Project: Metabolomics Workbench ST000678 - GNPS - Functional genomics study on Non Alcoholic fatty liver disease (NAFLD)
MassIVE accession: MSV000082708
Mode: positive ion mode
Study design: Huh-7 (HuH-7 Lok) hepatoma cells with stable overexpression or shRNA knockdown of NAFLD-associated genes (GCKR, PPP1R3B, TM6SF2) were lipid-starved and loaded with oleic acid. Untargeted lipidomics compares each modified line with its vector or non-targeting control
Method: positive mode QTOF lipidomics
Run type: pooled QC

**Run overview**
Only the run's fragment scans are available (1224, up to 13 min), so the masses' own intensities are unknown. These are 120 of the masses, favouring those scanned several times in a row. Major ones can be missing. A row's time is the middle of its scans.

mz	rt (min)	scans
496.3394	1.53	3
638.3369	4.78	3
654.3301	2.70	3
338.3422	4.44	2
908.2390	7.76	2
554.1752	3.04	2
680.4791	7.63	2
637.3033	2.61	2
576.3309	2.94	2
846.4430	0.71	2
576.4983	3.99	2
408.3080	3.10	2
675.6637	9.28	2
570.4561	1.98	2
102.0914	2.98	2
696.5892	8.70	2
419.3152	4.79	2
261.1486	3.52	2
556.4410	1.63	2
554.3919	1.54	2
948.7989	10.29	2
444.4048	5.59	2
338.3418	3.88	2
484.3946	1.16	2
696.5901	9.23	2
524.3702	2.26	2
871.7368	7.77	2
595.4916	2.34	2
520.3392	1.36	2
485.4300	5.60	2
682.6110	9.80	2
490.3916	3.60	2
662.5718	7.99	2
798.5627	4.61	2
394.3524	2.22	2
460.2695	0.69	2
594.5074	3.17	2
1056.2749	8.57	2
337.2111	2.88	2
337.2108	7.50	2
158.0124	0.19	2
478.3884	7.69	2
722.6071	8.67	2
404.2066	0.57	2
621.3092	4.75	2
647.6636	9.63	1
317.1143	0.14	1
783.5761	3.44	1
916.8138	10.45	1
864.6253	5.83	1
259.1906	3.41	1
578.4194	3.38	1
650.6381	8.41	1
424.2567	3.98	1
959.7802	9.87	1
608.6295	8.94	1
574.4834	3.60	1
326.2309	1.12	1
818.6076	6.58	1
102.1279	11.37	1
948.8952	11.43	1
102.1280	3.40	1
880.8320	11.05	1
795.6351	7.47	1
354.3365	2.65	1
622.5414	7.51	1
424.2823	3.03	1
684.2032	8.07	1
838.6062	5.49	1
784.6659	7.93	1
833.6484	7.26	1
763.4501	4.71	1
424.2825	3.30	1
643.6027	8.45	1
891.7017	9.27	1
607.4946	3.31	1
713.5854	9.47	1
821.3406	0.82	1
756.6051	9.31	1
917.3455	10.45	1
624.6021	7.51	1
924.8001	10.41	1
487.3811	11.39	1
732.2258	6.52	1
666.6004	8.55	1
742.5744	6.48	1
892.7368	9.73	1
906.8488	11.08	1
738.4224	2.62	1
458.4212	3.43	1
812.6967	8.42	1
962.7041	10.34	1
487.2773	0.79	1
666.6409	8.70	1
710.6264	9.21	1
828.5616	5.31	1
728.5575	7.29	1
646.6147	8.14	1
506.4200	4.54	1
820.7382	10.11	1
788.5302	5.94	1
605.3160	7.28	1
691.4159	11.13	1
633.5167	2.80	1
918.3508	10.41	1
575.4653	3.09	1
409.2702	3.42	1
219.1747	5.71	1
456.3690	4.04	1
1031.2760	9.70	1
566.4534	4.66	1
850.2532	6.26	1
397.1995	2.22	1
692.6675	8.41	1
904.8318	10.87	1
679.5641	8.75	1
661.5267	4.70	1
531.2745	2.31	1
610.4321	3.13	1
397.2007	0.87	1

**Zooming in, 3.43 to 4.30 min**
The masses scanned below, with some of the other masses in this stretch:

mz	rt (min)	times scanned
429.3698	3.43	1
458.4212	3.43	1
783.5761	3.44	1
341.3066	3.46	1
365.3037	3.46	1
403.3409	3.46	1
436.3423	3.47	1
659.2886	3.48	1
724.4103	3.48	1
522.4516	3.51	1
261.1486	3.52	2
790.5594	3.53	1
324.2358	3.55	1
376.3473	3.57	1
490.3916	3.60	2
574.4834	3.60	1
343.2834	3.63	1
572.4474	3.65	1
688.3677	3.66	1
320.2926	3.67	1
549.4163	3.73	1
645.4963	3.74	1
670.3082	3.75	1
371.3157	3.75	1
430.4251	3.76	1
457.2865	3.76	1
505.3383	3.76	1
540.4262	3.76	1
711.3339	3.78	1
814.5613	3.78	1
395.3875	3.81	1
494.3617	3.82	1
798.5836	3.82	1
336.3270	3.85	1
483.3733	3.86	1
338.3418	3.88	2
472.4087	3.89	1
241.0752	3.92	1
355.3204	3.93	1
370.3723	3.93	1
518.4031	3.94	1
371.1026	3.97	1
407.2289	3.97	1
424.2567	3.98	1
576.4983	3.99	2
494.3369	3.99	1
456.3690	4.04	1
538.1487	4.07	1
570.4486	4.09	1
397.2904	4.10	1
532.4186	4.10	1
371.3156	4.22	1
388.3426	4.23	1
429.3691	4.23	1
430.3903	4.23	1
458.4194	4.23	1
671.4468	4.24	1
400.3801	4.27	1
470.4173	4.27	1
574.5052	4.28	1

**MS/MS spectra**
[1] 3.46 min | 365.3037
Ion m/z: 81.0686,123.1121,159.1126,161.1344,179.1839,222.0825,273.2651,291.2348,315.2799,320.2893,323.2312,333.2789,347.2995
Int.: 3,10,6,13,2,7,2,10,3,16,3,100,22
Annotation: Best ion formula, uncertain: C23H41O3+. This scan alone may not settle the call.
Fragment ions: 333.2789 = C22H37O2+

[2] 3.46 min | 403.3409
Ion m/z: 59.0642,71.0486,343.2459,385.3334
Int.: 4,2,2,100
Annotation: [M+H]+ of C23H46O5; a weak lead is [3-hydroxy-2,2-bis(hydroxymethyl)propyl] octadecanoate, CCCCCCCCCCCCCCCCCC(=O)OCC(CO)(CO)CO or something close to it. Class: Fatty Acyls.
Ranked candidates for C23H46O5 [M+H]+: [3-hydroxy-2,2-bis(hydroxymethyl)propyl] octadecanoate, CCCCCCCCCCCCCCCCCC(=O)OCC(CO)(CO)CO (0.22) | CC(CCC(C(=O)OCC(CO)(CO)CO)C(C)CC(C)(C)C)CC(C)(C)C (0.06) | none of these (0.72)
Fragment ions: 385.3334 = C23H45O4+

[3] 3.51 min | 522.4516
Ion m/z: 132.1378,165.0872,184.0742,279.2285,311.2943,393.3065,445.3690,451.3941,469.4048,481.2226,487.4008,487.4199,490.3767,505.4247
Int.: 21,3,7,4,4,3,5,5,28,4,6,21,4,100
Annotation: Best ion formula, uncertain: C32H60NO4+.
Fragment ions: 311.2943 = C20H39O2+ | 445.3690 = C29H49O3+ | 451.3941 = C32H51O+ | 469.4048 = C32H53O2+ | 505.4247 = C32H57O4+

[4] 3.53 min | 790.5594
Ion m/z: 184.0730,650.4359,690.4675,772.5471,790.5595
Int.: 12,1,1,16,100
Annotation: Best ion formula, uncertain: C42H81NO10P+. Class: Glycerophospholipids.
Fragment ions: 184.0730 = C5H15NO4P+ | 650.4359 = C33H65NO9P+ | 690.4675 = C36H69NO9P+ | 772.5471 = C42H79NO9P+ | 790.5595 = precursor

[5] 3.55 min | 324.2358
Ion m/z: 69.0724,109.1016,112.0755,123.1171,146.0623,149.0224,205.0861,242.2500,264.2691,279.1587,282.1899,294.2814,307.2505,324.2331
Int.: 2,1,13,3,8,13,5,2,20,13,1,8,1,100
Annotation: By mass alone: 123.1171 C9H15+, 109.1016 C8H13+.

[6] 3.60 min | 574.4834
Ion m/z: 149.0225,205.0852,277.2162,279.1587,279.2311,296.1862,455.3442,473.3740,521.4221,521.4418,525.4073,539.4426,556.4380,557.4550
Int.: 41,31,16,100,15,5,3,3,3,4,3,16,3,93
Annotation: Best ion formula, uncertain: C36H64NO4+.
Fragment ions: 149.0225 = C8H5O3+ | 205.0852 = C12H13O3+ | 277.2162 = C18H29O2+ | 279.1587 = C16H23O4+ | 279.2311 = C18H31O2+ | 296.1862 = C16H26NO4+ | 539.4426 = C36H59O3+ | 557.4550 = C36H61O4+

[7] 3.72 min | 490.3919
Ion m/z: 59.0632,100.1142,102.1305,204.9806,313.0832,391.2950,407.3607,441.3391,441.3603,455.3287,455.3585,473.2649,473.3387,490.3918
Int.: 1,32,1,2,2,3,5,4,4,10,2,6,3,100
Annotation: Best ion formula, uncertain: C30H52NO4+. This scan alone may not settle the call.

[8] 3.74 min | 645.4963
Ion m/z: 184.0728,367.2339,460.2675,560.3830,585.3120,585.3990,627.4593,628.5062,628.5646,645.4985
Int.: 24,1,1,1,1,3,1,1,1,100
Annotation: Fragments are those of a sphingomyelin. Mass fits SM 30:2;O2, C35H69N2O6P, as [M+H]+. Only the total of carbons and double bonds is known.
Fragment ions: 184.0728 = C5H15NO4P+ | 645.4985 = precursor

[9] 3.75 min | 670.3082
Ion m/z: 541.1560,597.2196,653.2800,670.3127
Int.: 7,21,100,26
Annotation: Losses from the precursor: NH3 to 653.2800. Ranked ion formulas (unconfirmed): C32H48NO14+, score 0.44.

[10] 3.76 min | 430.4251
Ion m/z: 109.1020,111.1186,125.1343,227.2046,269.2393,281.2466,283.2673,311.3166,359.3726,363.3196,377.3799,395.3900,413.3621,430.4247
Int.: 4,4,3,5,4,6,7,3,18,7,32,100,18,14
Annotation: C26H56NO3+; most likely C26H52O3 as [M+NH4]+. No structure assigned. Class: Fatty Acyls. This scan alone may not settle the call.
Ranked candidates for C26H52O3 [M+NH4]+: 9-hydroxyhexacosanoic acid, CCCCCCCCCCCCCCCCCC(O)CCCCCCCC(=O)O (0.06) | 12-hydroxyhexacosanoic acid, CCCCCCCCCCCCCCC(O)CCCCCCCCCCC(=O)O (0.03) | 20-hydroxyhexacosanoic acid, CCCCCCC(O)CCCCCCCCCCCCCCCCCCC(=O)O (0.03) | 7-hydroxyhexacosanoic acid, CCCCCCCCCCCCCCCCCCCC(O)CCCCCC(=O)O (0.03) | 25-hydroxyhexacosanoic acid, CC(O)CCCCCCCCCCCCCCCCCCCCCCCC(=O)O (0.03) | none of these (0.82)
Fragment ions: 377.3799 = C26H49O+ | 395.3900 = C26H51O2+ | 430.4247 = precursor

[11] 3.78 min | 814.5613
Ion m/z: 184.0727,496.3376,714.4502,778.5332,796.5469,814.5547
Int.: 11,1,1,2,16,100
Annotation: Best ion formula, uncertain: C44H81NO10P+. Class: Glycerophospholipids.
Fragment ions: 184.0727 = C5H15NO4P+ | 778.5332 = C44H77NO8P+ | 796.5469 = C44H79NO9P+ | 814.5547 = precursor

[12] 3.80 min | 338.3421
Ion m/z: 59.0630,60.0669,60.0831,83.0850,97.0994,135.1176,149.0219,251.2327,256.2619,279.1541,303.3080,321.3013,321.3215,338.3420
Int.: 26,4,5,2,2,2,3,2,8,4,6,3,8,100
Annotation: Ion formula C22H44NO+; adduct and structure open. This scan alone may not settle the call.

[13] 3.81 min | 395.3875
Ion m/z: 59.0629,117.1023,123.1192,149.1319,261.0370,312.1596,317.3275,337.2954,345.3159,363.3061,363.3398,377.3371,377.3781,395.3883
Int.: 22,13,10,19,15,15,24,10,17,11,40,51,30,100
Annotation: Best ion formula, uncertain: C26H51O2+.

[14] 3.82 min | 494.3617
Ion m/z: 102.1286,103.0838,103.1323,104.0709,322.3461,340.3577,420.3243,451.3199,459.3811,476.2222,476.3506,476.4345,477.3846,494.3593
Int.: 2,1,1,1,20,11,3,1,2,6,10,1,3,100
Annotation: Likely the lipid LPE O-20:1 (C25H52NO6P, [M+H]+).
Fragment ions: 102.1286 = C6H16N+ | 104.0709 = C4H10NO2+ | 322.3461 = C22H44N+ | 340.3577 = C22H46NO+ | 420.3243 = C22H47NO4P+ | 451.3199 = C23H48O6P+ | 476.3506 = C25H51NO5P+ | 494.3593 = precursor

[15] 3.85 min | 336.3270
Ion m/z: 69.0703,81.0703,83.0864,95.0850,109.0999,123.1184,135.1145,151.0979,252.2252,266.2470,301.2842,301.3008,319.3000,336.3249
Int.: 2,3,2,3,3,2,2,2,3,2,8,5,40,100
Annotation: Best ion formula, uncertain: C22H42NO+. This scan alone may not settle the call.
Fragment ions: 69.0703 = C5H9+ | 81.0703 = C6H9+ | 83.0864 = C6H11+ | 95.0850 = C7H11+ | 266.2470 = C17H32NO+ | 319.3000 = C22H39O+ | 336.3249 = precursor

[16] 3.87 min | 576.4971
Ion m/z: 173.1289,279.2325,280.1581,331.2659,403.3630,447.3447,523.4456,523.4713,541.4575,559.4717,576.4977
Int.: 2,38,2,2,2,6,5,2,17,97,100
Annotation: C36H66NO4+; most likely C36H62O4 as [M+NH4]+. No structure assigned.
Fragment ions: 279.2325 = C18H31O2+ | 447.3447 = C28H47O4+ | 559.4717 = C36H63O4+ | 576.4977 = precursor

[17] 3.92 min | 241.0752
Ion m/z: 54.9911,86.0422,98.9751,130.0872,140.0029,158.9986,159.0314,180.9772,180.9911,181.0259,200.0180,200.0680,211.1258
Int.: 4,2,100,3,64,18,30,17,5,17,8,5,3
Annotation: Reads as metal adduct ion.

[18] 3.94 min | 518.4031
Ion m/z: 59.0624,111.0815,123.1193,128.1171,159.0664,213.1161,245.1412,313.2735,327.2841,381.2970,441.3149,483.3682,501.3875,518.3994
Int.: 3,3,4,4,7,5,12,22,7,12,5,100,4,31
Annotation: Best ion formula, uncertain: C28H56NO7+.
Fragment ions: 245.1412 = C15H19NO2+• | 313.2735 = C19H37O3+ | 483.3682 = C28H51O6+ | 518.3994 = precursor

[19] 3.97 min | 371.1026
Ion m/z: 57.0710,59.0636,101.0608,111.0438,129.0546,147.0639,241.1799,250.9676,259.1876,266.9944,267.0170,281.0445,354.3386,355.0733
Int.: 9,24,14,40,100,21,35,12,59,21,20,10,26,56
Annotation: Reads as siloxane background ion.

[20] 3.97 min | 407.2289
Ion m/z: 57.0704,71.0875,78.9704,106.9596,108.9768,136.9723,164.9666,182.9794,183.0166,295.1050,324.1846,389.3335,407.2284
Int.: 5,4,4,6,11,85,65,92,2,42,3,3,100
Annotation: C20H39O4S2+; most likely C20H38O4S2 as [M+H]+. No structure assigned.
Ranked candidates for C20H38O4S2 [M+H]+: CCCCC(CC)COC(=O)CSSCC(=O)OCC(CC)CCCC (0.36) | CCCCC(C)CCOC(=O)CSSCC(=O)OCCC(C)CCCC (0.05) | CC(C)CCC(C)COC(=O)CSSCC(=O)OCC(C)CCC(C)C (0.05) | octyl 2-[(2-octoxy-2-oxoethyl)disulfanyl]acetate, CCCCCCCCOC(=O)CSSCC(=O)OCCCCCCCC (0.04) | CCCC(C)C(C)COC(=O)CSSCC(=O)OCC(C)C(C)CCC (0.04) | none of these (0.46)
Fragment ions: 57.0704 = C4H9+ | 108.9768 = C2H5OS2+ | 136.9723 = C3H5O2S2+ | 164.9666 = C4H5O3S2+ | 295.1050 = C12H23O4S2+ | 407.2284 = precursor

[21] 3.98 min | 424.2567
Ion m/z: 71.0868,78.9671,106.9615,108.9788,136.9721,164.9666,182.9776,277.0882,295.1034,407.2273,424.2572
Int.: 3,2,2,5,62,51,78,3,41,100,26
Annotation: Comes out with scan 20, and the two masses fit one molecule, C20H38O4S2, as [M+H]+ there and [M+NH4]+ here. So this ion is probably C20H42NO4S2+.
Ranked candidates for C20H38O4S2 [M+NH4]+: CCCCC(CC)COC(=O)CSSCC(=O)OCC(CC)CCCC (0.29) | CC(C)CCCCCOC(=O)CSSCC(=O)OCCCCCC(C)C (0.14) | octyl 2-[(2-octoxy-2-oxoethyl)disulfanyl]acetate, CCCCCCCCOC(=O)CSSCC(=O)OCCCCCCCC (0.07) | CCCCC(C)CCOC(=O)CSSCC(=O)OCCC(C)CCCC (0.04) | CC(C)CCC(C)COC(=O)CSSCC(=O)OCC(C)CCC(C)C (0.03) | none of these (0.43)
Fragment ions: 136.9721 = C3H5O2S2+ | 164.9666 = C4H5O3S2+ | 182.9776 = C4H7O4S2+ | 295.1034 = C12H23O4S2+ | 407.2273 = C20H39O4S2+ | 424.2572 = precursor

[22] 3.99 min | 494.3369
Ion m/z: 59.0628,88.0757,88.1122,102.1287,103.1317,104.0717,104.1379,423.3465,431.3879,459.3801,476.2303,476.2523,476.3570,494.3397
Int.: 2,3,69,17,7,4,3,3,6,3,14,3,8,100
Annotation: By mass alone: 102.1287 C6H16N+, 88.1122 C5H14N+.

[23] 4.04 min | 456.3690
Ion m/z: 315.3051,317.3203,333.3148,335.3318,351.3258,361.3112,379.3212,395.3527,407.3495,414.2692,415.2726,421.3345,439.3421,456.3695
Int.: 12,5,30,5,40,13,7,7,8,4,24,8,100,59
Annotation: C26H50NO5+; most likely C26H46O5 as [M+NH4]+. No structure assigned. Class: Fatty Acyls.
Ranked candidates for C26H46O5 [M+NH4]+: CCCCCCCCCCCCCCCCCC=C1CC(CO)(COC(C)=O)OC1=O (0.46) | none of these (0.54)
Fragment ions: 315.3051 = C23H39+ | 317.3203 = C23H41+ | 333.3148 = C23H41O+ | 335.3318 = C23H43O+ | 351.3258 = C23H43O2+ | 361.3112 = C24H41O2+ | 379.3212 = C24H43O3+ | 395.3527 = C25H47O3+ | 439.3421 = C26H47O5+ | 456.3695 = precursor

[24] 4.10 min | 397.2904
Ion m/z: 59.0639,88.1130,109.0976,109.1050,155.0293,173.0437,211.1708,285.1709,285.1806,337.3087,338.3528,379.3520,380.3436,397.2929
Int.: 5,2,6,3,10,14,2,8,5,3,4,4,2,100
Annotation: By mass alone: 88.1130 C5H14N+.

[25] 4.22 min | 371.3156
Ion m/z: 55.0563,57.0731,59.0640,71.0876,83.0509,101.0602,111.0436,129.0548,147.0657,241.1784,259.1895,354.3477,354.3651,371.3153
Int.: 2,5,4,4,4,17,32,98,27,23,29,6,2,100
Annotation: Ion formula C22H43O4+; adduct and structure open. Class: Fatty Acyls.
Fragment ions: 101.0602 = C5H9O2+ | 111.0436 = C6H7O2+ | 129.0548 = C6H9O3+ | 147.0657 = C6H11O4+ | 241.1784 = C14H25O3+ | 259.1895 = C14H27O4+ | 371.3153 = precursor

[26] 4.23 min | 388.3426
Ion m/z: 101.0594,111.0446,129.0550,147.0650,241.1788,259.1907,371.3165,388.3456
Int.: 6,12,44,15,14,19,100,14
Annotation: Ion formula C22H46NO4+; adduct and structure open. Class: Fatty Acyls.
Fragment ions: 101.0594 = C5H9O2+ | 111.0446 = C6H7O2+ | 129.0550 = C6H9O3+ | 147.0650 = C6H11O4+ | 259.1907 = C14H27O4+ | 371.3165 = C22H43O4+ | 388.3456 = precursor

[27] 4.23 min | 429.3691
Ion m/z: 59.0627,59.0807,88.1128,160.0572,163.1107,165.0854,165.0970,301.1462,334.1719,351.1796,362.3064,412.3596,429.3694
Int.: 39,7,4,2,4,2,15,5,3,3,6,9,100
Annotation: Ion formula C24H49N2O4+; adduct and structure open. Another ion of the same compound would help confirm this.

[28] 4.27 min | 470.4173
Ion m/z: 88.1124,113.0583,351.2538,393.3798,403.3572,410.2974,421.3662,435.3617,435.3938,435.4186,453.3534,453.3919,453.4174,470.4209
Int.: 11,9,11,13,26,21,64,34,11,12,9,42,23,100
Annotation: Losses from the precursor: NH3 to 453.3919. By mass alone: 88.1124 C5H14N+.

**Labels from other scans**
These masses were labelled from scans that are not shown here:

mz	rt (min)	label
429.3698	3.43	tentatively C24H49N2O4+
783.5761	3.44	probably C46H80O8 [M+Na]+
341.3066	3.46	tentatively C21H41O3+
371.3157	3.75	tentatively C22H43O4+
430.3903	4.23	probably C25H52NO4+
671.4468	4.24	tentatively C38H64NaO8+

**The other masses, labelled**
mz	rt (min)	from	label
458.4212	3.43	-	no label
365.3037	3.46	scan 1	tentatively C23H41O3+
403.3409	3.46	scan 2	tentatively [3-hydroxy-2,2-bis(hydroxymethyl)propyl] octadecanoate or an isomer, C23H46O5 [M+H]+, usually a lab contaminant
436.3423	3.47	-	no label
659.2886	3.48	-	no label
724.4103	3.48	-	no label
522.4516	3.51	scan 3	tentatively C32H60NO4+
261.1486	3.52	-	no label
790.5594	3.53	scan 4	tentatively C42H81NO10P+
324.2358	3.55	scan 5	no label
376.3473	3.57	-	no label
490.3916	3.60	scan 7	tentatively C30H52NO4+
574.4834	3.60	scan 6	tentatively C36H64NO4+
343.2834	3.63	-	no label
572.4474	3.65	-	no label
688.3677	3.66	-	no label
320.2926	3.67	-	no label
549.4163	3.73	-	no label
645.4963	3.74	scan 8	SM 30:2;O2, C35H69N2O6P [M+H]+
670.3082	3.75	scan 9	no label
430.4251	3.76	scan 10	probably C26H52O3 [M+NH4]+
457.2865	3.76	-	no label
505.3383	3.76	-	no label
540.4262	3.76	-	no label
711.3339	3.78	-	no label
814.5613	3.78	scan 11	tentatively C44H81NO10P+
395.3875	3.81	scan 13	tentatively C26H51O2+
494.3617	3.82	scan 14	likely LPE O-20:1, C25H52NO6P [M+H]+
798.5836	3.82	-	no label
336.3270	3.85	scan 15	tentatively C22H42NO+
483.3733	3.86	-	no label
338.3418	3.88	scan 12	probably C22H44NO+
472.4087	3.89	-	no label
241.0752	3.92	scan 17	probably a metal adduct ion
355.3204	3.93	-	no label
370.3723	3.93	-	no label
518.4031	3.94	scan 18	tentatively C28H56NO7+
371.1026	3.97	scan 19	probably a siloxane background ion
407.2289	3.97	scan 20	probably C20H38O4S2 [M+H]+
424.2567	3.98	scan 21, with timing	probably [M+NH4]+ of the molecule that gives 407.2289 (C20H38O4S2)
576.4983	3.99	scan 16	probably C36H62O4 [M+NH4]+
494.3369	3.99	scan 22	no label
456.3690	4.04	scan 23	probably C26H46O5 [M+NH4]+
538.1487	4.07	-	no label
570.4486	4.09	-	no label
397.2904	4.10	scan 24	no label
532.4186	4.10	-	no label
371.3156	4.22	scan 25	C22H43O4+
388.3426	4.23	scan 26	C22H46NO4+
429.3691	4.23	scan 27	probably C24H49N2O4+
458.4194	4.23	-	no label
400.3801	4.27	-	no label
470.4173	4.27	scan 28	no label
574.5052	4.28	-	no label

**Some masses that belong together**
- At 3.97 min, 2 masses probably come from one molecule, C20H38O4S2: 407.2289 [M+H]+ and 424.2567 [M+NH4]+.